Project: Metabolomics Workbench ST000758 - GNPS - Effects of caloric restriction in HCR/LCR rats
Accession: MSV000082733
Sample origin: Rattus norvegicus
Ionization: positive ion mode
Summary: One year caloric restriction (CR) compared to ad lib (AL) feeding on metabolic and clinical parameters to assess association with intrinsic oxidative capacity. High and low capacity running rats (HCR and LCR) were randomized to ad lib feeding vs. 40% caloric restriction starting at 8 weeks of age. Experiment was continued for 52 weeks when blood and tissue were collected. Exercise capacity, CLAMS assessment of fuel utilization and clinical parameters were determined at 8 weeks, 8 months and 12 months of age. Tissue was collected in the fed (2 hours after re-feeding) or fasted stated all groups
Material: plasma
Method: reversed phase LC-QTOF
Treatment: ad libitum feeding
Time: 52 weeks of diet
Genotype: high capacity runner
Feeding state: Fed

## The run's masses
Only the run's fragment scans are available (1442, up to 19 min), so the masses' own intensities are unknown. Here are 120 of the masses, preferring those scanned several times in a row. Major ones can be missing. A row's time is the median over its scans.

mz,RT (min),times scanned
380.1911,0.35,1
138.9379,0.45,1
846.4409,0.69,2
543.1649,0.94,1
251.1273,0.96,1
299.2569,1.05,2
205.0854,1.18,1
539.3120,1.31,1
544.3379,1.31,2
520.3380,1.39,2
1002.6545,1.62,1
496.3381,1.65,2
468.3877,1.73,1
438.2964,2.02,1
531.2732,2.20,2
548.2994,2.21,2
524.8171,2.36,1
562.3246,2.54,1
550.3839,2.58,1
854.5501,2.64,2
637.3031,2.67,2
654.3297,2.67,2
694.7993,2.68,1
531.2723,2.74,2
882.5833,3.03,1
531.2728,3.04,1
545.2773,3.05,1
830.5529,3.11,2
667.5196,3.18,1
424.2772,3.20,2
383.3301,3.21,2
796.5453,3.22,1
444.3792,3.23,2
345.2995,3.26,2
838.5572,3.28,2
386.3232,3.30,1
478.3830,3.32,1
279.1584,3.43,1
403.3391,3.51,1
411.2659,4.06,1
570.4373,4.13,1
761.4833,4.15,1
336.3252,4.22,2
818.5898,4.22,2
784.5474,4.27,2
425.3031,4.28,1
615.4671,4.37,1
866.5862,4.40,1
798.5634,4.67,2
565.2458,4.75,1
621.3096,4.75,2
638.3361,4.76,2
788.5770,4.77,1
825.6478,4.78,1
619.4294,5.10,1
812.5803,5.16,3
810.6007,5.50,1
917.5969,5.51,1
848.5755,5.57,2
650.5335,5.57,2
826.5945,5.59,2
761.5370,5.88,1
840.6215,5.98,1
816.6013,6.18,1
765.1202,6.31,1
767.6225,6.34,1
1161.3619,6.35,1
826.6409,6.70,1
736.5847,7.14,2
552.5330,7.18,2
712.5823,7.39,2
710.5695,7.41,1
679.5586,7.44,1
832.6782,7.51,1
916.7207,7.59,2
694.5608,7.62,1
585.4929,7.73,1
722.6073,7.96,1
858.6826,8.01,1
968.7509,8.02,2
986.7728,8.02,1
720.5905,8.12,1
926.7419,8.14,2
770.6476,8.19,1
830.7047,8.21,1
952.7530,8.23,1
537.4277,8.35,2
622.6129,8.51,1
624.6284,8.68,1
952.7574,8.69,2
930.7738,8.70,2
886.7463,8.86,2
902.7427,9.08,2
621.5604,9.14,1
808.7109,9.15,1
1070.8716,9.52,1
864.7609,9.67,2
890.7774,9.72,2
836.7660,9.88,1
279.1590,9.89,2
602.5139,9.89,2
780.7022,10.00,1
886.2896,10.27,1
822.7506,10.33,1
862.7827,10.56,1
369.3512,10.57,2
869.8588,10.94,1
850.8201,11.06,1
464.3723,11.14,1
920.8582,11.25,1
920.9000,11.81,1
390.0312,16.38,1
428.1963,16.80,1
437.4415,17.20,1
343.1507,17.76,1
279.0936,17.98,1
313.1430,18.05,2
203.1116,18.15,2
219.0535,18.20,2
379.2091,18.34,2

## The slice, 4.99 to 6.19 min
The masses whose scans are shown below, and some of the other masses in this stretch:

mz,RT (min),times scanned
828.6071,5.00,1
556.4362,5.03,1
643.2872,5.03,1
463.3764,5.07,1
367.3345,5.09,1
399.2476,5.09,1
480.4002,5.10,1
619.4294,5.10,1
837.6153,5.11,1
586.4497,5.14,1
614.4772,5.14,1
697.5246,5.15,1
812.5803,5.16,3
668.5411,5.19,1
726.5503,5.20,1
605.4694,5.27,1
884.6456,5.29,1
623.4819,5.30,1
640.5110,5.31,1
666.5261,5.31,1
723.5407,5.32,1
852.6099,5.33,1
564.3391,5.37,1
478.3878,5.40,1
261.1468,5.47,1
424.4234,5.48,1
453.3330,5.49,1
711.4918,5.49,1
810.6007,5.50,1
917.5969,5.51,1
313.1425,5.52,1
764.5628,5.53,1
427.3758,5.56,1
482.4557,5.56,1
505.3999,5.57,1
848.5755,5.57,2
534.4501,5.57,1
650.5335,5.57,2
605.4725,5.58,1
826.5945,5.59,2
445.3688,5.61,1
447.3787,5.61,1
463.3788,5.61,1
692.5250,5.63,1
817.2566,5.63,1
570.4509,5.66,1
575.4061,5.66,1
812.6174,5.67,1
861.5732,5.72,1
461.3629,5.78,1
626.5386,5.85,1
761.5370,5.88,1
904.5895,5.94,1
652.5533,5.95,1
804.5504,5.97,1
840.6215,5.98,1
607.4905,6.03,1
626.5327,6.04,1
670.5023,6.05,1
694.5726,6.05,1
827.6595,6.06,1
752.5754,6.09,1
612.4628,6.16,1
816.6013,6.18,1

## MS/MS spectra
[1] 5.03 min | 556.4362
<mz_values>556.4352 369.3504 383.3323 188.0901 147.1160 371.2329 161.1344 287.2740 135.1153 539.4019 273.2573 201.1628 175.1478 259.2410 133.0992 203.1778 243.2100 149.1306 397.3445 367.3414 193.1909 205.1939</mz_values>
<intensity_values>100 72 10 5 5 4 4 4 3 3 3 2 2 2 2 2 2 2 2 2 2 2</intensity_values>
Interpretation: Ion formula probably C35H58NO4+. This scan alone may not settle the call. Estimated probability 0.70.
Peak assignments: m/z 556.4352 C35H58NO4+ precursor; m/z 383.3323 C27H43O+; m/z 369.3504 C27H45+; m/z 287.2740 C21H35+; m/z 147.1160 C11H15+

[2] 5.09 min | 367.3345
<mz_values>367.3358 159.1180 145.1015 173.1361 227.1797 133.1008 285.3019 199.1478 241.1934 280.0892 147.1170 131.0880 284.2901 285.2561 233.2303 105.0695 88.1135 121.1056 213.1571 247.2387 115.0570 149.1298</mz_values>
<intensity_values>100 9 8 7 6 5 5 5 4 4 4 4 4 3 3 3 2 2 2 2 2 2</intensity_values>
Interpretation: Ion formula C27H43+; adduct and structure open.

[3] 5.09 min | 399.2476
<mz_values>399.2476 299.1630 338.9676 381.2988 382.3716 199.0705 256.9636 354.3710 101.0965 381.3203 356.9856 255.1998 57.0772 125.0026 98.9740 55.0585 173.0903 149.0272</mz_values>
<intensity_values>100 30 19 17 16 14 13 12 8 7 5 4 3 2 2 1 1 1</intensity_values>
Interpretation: Tentatively Tri(butoxyethyl)phosphate, CCCCOCCOP(=O)(OCCOCCCC)OCCOCCCC or a related isomer (C18H39O7P, [M+H]+).

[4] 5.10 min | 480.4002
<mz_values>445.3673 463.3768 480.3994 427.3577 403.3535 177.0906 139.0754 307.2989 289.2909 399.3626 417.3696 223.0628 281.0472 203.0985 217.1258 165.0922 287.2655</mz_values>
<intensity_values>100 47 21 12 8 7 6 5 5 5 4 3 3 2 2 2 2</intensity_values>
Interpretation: Ion C29H54NO4+, likely [M+NH4]+ of C29H50O4; structure open. Estimated probability 0.81.
Possible structures for C29H50O4 [M+NH4]+ (probability): Alpha-Tocospiro A, CC(=O)C1(O)C(C)=C(C)C(=O)C12CCC(C)(CCCC(C)CCCC(C)CCCC(C)C)O2: 0.19; CC1=C(C)C(=O)C2(CCC(C)(O)CCCC(C)CCCC(C)CCCC(C)C)OC2(C)C1=O: 0.12; CC(=O)C12OC(C)(CCCC(C)CCCC(C)CCCC(C)C)CCC1(O)C(=O)C(C)=C2C: 0.07; other: 0.62
Peak assignments: m/z 480.3994 C29H54NO4+ precursor; m/z 463.3768 C29H51O4+ loss of NH3; m/z 445.3673 C29H49O3+ loss of H2O + NH3; m/z 427.3577 C29H47O2+ loss of 2 H2O + NH3; m/z 399.3626 C28H47O+; m/z 307.2989 C21H39O+; m/z 177.0906 C11H13O2+; m/z 139.0754 C8H11O2+

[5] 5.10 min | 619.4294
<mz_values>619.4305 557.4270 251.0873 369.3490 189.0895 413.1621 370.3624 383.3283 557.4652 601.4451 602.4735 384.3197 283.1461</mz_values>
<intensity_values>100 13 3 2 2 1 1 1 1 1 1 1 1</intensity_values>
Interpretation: Ion formula C38H60NaO5+; adduct and structure open. Another ion of the same compound would help confirm this.

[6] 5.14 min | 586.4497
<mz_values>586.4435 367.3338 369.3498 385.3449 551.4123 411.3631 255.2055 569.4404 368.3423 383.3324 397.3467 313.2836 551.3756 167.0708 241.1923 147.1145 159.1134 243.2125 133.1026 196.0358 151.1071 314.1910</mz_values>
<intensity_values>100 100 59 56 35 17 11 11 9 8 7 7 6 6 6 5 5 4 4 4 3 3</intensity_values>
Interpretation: Ion C36H60NO5+, likely [M+NH4]+ of C36H56O5; structure open. Estimated probability 0.90. Likely class: Steroids and steroid derivatives.
Peak assignments: m/z 586.4435 C36H60NO5+ precursor; m/z 569.4404 C36H59NO4+•; m/z 551.4123 C36H55O4+ loss of H2O + NH3; m/z 411.3631 C29H47O+; m/z 397.3467 C28H45O+; m/z 385.3449 C27H45O+; m/z 383.3324 C27H43O+; m/z 369.3498 C27H45+; m/z 367.3338 C27H43+; m/z 167.0708 C9H11O3+

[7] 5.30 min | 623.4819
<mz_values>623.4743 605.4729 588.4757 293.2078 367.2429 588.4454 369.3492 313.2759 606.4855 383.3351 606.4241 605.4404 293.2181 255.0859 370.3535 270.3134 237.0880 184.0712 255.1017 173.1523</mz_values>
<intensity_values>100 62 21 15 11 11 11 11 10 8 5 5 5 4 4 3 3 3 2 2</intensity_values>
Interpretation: Precursor loses H2O to 605.4729, H2O + NH3 to 588.4454. No confident formula. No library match.

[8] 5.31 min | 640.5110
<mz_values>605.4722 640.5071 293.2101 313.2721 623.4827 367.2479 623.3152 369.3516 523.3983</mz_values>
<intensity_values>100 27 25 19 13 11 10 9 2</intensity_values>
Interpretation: Ion formula probably C37H70NO7+.

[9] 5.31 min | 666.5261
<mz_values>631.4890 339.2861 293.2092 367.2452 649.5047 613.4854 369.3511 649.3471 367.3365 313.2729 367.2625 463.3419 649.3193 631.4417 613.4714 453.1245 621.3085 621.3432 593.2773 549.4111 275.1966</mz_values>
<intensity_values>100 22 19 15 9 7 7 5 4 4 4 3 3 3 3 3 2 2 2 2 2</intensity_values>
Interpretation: Ion formula probably C39H72NO7+.
Peak assignments: m/z 649.5047 C39H69O7+ loss of NH3; m/z 631.4890 C39H67O6+ loss of H2O + NH3; m/z 613.4854 C39H65O5+ loss of 2 H2O + NH3; m/z 369.3511 C27H45+; m/z 293.2092 C18H29O3+

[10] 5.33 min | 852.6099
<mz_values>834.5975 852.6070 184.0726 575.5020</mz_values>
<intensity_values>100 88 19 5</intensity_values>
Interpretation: Ion C48H87NO9P+, likely [M+H]+ of C48H86NO9P; structure open. This scan alone may not settle the call. Estimated probability 0.73.
Peak assignments: m/z 852.6070 C48H87NO9P+ precursor; m/z 834.5975 C48H85NO8P+ loss of H2O; m/z 575.5020 C37H67O4+; m/z 184.0726 C5H15NO4P+

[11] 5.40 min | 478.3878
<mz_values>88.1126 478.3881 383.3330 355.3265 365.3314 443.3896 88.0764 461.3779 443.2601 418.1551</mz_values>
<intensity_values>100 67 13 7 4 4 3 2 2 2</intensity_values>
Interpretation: Ion formula probably C29H52NO4+. This scan alone may not settle the call. Estimated probability 0.86.
Peak assignments: m/z 478.3881 C29H52NO4+ precursor; m/z 383.3330 C27H43O+; m/z 88.1126 C5H14N+

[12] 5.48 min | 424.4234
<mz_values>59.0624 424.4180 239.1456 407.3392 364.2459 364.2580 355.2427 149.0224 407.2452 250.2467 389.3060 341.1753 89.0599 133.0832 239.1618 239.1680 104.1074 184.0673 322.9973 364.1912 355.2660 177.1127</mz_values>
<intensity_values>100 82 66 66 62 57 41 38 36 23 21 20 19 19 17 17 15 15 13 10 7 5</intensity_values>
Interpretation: Fragments with one fitting formula: 104.1074 C5H14NO+, 89.0599 C4H9O2+. Commonly read as 89.0599 (polyethylene glycol unit), though other structures fit. No confident formula. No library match.

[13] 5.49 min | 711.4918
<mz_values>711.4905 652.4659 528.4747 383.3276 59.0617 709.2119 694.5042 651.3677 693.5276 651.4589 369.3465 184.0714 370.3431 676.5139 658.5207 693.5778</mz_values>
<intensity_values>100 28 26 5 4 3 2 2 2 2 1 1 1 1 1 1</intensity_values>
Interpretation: Ion formula probably C42H67N2O7+. Another ion of the same compound would help confirm this.

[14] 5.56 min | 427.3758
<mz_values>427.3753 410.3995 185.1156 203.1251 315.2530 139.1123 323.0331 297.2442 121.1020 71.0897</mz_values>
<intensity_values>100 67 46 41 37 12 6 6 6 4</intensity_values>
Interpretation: Ion formula probably C26H51O4+. This scan alone may not settle the call.

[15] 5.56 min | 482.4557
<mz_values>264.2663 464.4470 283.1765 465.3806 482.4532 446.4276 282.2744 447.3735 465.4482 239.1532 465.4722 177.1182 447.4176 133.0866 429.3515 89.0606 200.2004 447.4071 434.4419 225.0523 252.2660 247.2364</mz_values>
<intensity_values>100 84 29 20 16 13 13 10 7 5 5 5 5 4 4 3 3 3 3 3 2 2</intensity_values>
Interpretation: Ion formula C30H60NO3+; adduct and structure open. This scan alone may not settle the call.

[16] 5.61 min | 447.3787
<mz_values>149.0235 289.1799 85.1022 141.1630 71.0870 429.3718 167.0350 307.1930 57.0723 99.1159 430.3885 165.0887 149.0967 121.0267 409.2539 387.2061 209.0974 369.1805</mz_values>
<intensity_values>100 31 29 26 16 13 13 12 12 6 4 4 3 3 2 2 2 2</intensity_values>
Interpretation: Fragments with one fitting formula: 141.1630 C10H21+, 99.1159 C7H15+, 85.1022 C6H13+. No confident formula. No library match.

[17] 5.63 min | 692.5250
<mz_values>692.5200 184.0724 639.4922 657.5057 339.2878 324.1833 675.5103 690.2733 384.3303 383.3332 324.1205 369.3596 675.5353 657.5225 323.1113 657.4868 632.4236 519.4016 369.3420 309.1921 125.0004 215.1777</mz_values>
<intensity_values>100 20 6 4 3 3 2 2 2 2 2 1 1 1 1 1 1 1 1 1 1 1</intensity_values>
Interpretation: Likely the lipid PC 29:0 (C37H74NO8P, [M+H]+). This scan alone may not settle the call. Estimated probability 0.71.
Peak assignments: m/z 692.5200 C37H75NO8P+ precursor; m/z 657.4868 C37H70O7P+ loss of H2O + NH3; m/z 639.4922 C34H72O8P+ loss of C3H3N; m/z 339.2878 C21H39O3+; m/z 324.1833 C18H29O3P+•; m/z 324.1205 C12H23NO7P+; m/z 184.0724 C5H15NO4P+

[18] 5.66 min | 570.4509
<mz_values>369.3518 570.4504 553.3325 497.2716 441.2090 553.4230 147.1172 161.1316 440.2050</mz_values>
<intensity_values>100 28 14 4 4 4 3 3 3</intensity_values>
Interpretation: Ion formula probably C36H60NO4+. Estimated probability 0.77. Likely class: Steroids and steroid derivatives.
Peak assignments: m/z 570.4504 C36H60NO4+ precursor; m/z 369.3518 C27H45+

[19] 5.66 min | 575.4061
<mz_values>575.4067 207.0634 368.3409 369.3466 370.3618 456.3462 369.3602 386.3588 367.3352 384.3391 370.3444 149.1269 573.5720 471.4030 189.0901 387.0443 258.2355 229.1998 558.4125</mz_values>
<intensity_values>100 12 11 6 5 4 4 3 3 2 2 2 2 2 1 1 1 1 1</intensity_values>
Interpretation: Ion formula probably C36H56NaO4+. Estimated probability 0.76. Likely class: Steroids and steroid derivatives. Another ion of the same compound would help confirm this.
Peak assignments: m/z 575.4067 C36H56NaO4+ precursor; m/z 384.3391 C27H44O+•; m/z 207.0634 C9H12NaO4+; m/z 189.0901 C12H13O2+

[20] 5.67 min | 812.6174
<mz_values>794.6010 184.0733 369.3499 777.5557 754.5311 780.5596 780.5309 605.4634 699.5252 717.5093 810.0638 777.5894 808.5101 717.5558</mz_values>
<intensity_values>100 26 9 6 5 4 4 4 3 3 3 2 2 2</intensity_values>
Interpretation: Likely the lipid PC 38:3 (C46H86NO8P, [M+H]+). This scan alone may not settle the call. Estimated probability 0.80.
Peak assignments: m/z 794.6010 C46H85NO7P+ loss of H2O; m/z 369.3499 C27H45+; m/z 184.0733 C5H15NO4P+

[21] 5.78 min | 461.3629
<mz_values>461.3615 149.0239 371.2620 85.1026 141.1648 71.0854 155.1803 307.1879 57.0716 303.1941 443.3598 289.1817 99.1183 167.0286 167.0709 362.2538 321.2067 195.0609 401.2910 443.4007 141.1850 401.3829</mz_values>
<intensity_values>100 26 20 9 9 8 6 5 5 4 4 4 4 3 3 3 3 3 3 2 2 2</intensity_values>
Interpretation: Fragments with one fitting formula: 155.1803 C11H23+, 71.0854 C5H11+. No confident formula. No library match.

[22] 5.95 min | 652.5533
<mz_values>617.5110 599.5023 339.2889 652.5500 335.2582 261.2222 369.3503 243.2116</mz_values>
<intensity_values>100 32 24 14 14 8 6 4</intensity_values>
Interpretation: Ion formula probably C39H74NO6+.
Peak assignments: m/z 652.5500 C39H74NO6+ precursor; m/z 617.5110 C39H69O5+ loss of H2O + NH3; m/z 599.5023 C39H67O4+ loss of 2 H2O + NH3; m/z 339.2889 C21H39O3+; m/z 335.2582 C21H35O3+; m/z 261.2222 C18H29O+

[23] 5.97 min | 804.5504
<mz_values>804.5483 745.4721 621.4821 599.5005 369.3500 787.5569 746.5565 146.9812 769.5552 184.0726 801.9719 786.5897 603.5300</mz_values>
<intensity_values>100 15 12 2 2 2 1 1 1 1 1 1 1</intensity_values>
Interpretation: Ion formula C44H80NNaO8P+; adduct and structure open.

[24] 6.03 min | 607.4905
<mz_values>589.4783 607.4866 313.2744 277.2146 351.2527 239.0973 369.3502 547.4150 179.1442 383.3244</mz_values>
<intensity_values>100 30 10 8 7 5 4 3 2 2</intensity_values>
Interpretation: Ion formula C37H67O6+; adduct and structure open. Another ion of the same compound would help confirm this.

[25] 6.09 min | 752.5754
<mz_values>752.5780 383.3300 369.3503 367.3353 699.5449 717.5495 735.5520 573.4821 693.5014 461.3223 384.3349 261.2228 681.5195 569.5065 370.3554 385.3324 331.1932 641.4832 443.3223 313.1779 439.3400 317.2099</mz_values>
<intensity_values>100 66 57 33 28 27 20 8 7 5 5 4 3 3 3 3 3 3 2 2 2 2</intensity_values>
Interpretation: Precursor loses NH3 to 735.5520, C3H9N to 693.5014. No confident formula. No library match.

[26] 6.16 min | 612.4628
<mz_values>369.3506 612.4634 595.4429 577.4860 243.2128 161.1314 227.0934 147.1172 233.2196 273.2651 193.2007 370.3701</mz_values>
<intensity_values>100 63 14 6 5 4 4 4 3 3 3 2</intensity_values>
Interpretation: Ion C38H62NO5+, likely [M+NH4]+ of C38H58O5; structure open. Estimated probability 0.90. Likely class: Steroids and steroid derivatives.
Possible structures for C38H58O5 [M+NH4]+ (probability): COc1cc(CC(=O)OC2CCC3(C)C(=CCC4C3CCC3(C)C(C(C)CCCC(C)C)CCC43)C2)cc(OC)c1OC: 0.44; CCCCCCCCC1CCC2C3CC=C4CC(OC(=O)Cc5cc(OC)c(OC)c(OC)c5)CCC4(C)C3CCC12C: 0.14; COc1cc(CCC(=O)OC2CCC3(C)C(=CCC4C3CCC3(C)C(C(C)CCCC(C)C)CCC43)C2)cc(OC)c1O (in silico): 0.03; other: 0.39
Peak assignments: m/z 612.4634 C38H62NO5+ precursor; m/z 369.3506 C27H45+; m/z 161.1314 C12H17+

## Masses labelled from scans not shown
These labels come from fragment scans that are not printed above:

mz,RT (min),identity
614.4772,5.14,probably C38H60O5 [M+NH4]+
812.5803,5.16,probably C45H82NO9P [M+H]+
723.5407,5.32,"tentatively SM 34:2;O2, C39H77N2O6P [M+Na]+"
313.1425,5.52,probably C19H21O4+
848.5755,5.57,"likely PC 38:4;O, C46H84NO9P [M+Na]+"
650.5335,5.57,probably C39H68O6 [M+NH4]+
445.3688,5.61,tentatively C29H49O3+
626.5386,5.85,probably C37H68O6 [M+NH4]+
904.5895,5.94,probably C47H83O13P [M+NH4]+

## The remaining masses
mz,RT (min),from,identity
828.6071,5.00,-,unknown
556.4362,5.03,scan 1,tentatively C35H58NO4+
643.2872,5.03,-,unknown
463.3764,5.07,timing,probably [M+H]+ of the molecule that gives 480.4002 (C29H50O4)
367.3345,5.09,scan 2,probably C27H43+
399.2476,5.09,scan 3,"tentatively Tri(butoxyethyl)phosphate or an isomer, C18H39O7P [M+H]+, usually a lab contaminant"
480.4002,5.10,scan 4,probably C29H50O4 [M+NH4]+
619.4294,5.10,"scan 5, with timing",probably [M+Na]+ of the molecule that gives 614.4772 (C38H60O5)
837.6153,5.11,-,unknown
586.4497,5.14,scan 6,probably C36H56O5 [M+NH4]+
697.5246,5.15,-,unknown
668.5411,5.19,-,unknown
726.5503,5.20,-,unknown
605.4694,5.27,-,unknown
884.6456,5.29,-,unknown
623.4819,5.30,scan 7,unknown
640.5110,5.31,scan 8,tentatively C37H70NO7+
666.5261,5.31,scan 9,tentatively C39H72NO7+
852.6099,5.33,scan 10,probably C48H86NO9P [M+H]+
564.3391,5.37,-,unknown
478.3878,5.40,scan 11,tentatively C29H52NO4+
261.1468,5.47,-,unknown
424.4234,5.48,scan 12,unknown
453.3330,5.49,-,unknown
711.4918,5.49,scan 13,tentatively C42H67N2O7+
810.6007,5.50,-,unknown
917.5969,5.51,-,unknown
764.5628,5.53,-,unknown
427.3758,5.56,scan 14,tentatively C26H51O4+
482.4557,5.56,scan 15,probably C30H60NO3+
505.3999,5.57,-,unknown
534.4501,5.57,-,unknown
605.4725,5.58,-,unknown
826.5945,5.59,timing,probably [M+H]+ of the molecule that gives 848.5755 (likely PC 38:4;O)
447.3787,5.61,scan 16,unknown
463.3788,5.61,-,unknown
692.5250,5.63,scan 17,"likely PC 29:0, C37H74NO8P [M+H]+"
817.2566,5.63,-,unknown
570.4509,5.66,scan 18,tentatively C36H60NO4+
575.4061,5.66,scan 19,tentatively C36H56NaO4+
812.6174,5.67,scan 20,"likely PC 38:3, C46H86NO8P [M+H]+"
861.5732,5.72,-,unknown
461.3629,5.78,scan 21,unknown
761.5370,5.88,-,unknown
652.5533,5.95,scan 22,tentatively C39H74NO6+
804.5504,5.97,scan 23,probably C44H80NNaO8P+
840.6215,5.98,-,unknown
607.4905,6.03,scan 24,probably C37H67O6+
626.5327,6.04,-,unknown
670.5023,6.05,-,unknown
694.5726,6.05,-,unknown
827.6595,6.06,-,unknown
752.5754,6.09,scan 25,unknown
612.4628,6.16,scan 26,probably C38H58O5 [M+NH4]+
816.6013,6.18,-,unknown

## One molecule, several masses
- At 5.10 min, 2 masses probably come from one molecule, C29H50O4: 480.4002 [M+NH4]+ and 463.3764 [M+H]+.
- At 5.14 min, 2 masses probably come from one molecule, C38H60O5: 614.4772 [M+NH4]+ and 619.4294 [M+Na]+.
- At 5.57 min, 2 masses probably come from one molecule, likely PC 38:4;O (C46H84NO9P): 848.5755 [M+Na]+ and 826.5945 [M+H]+.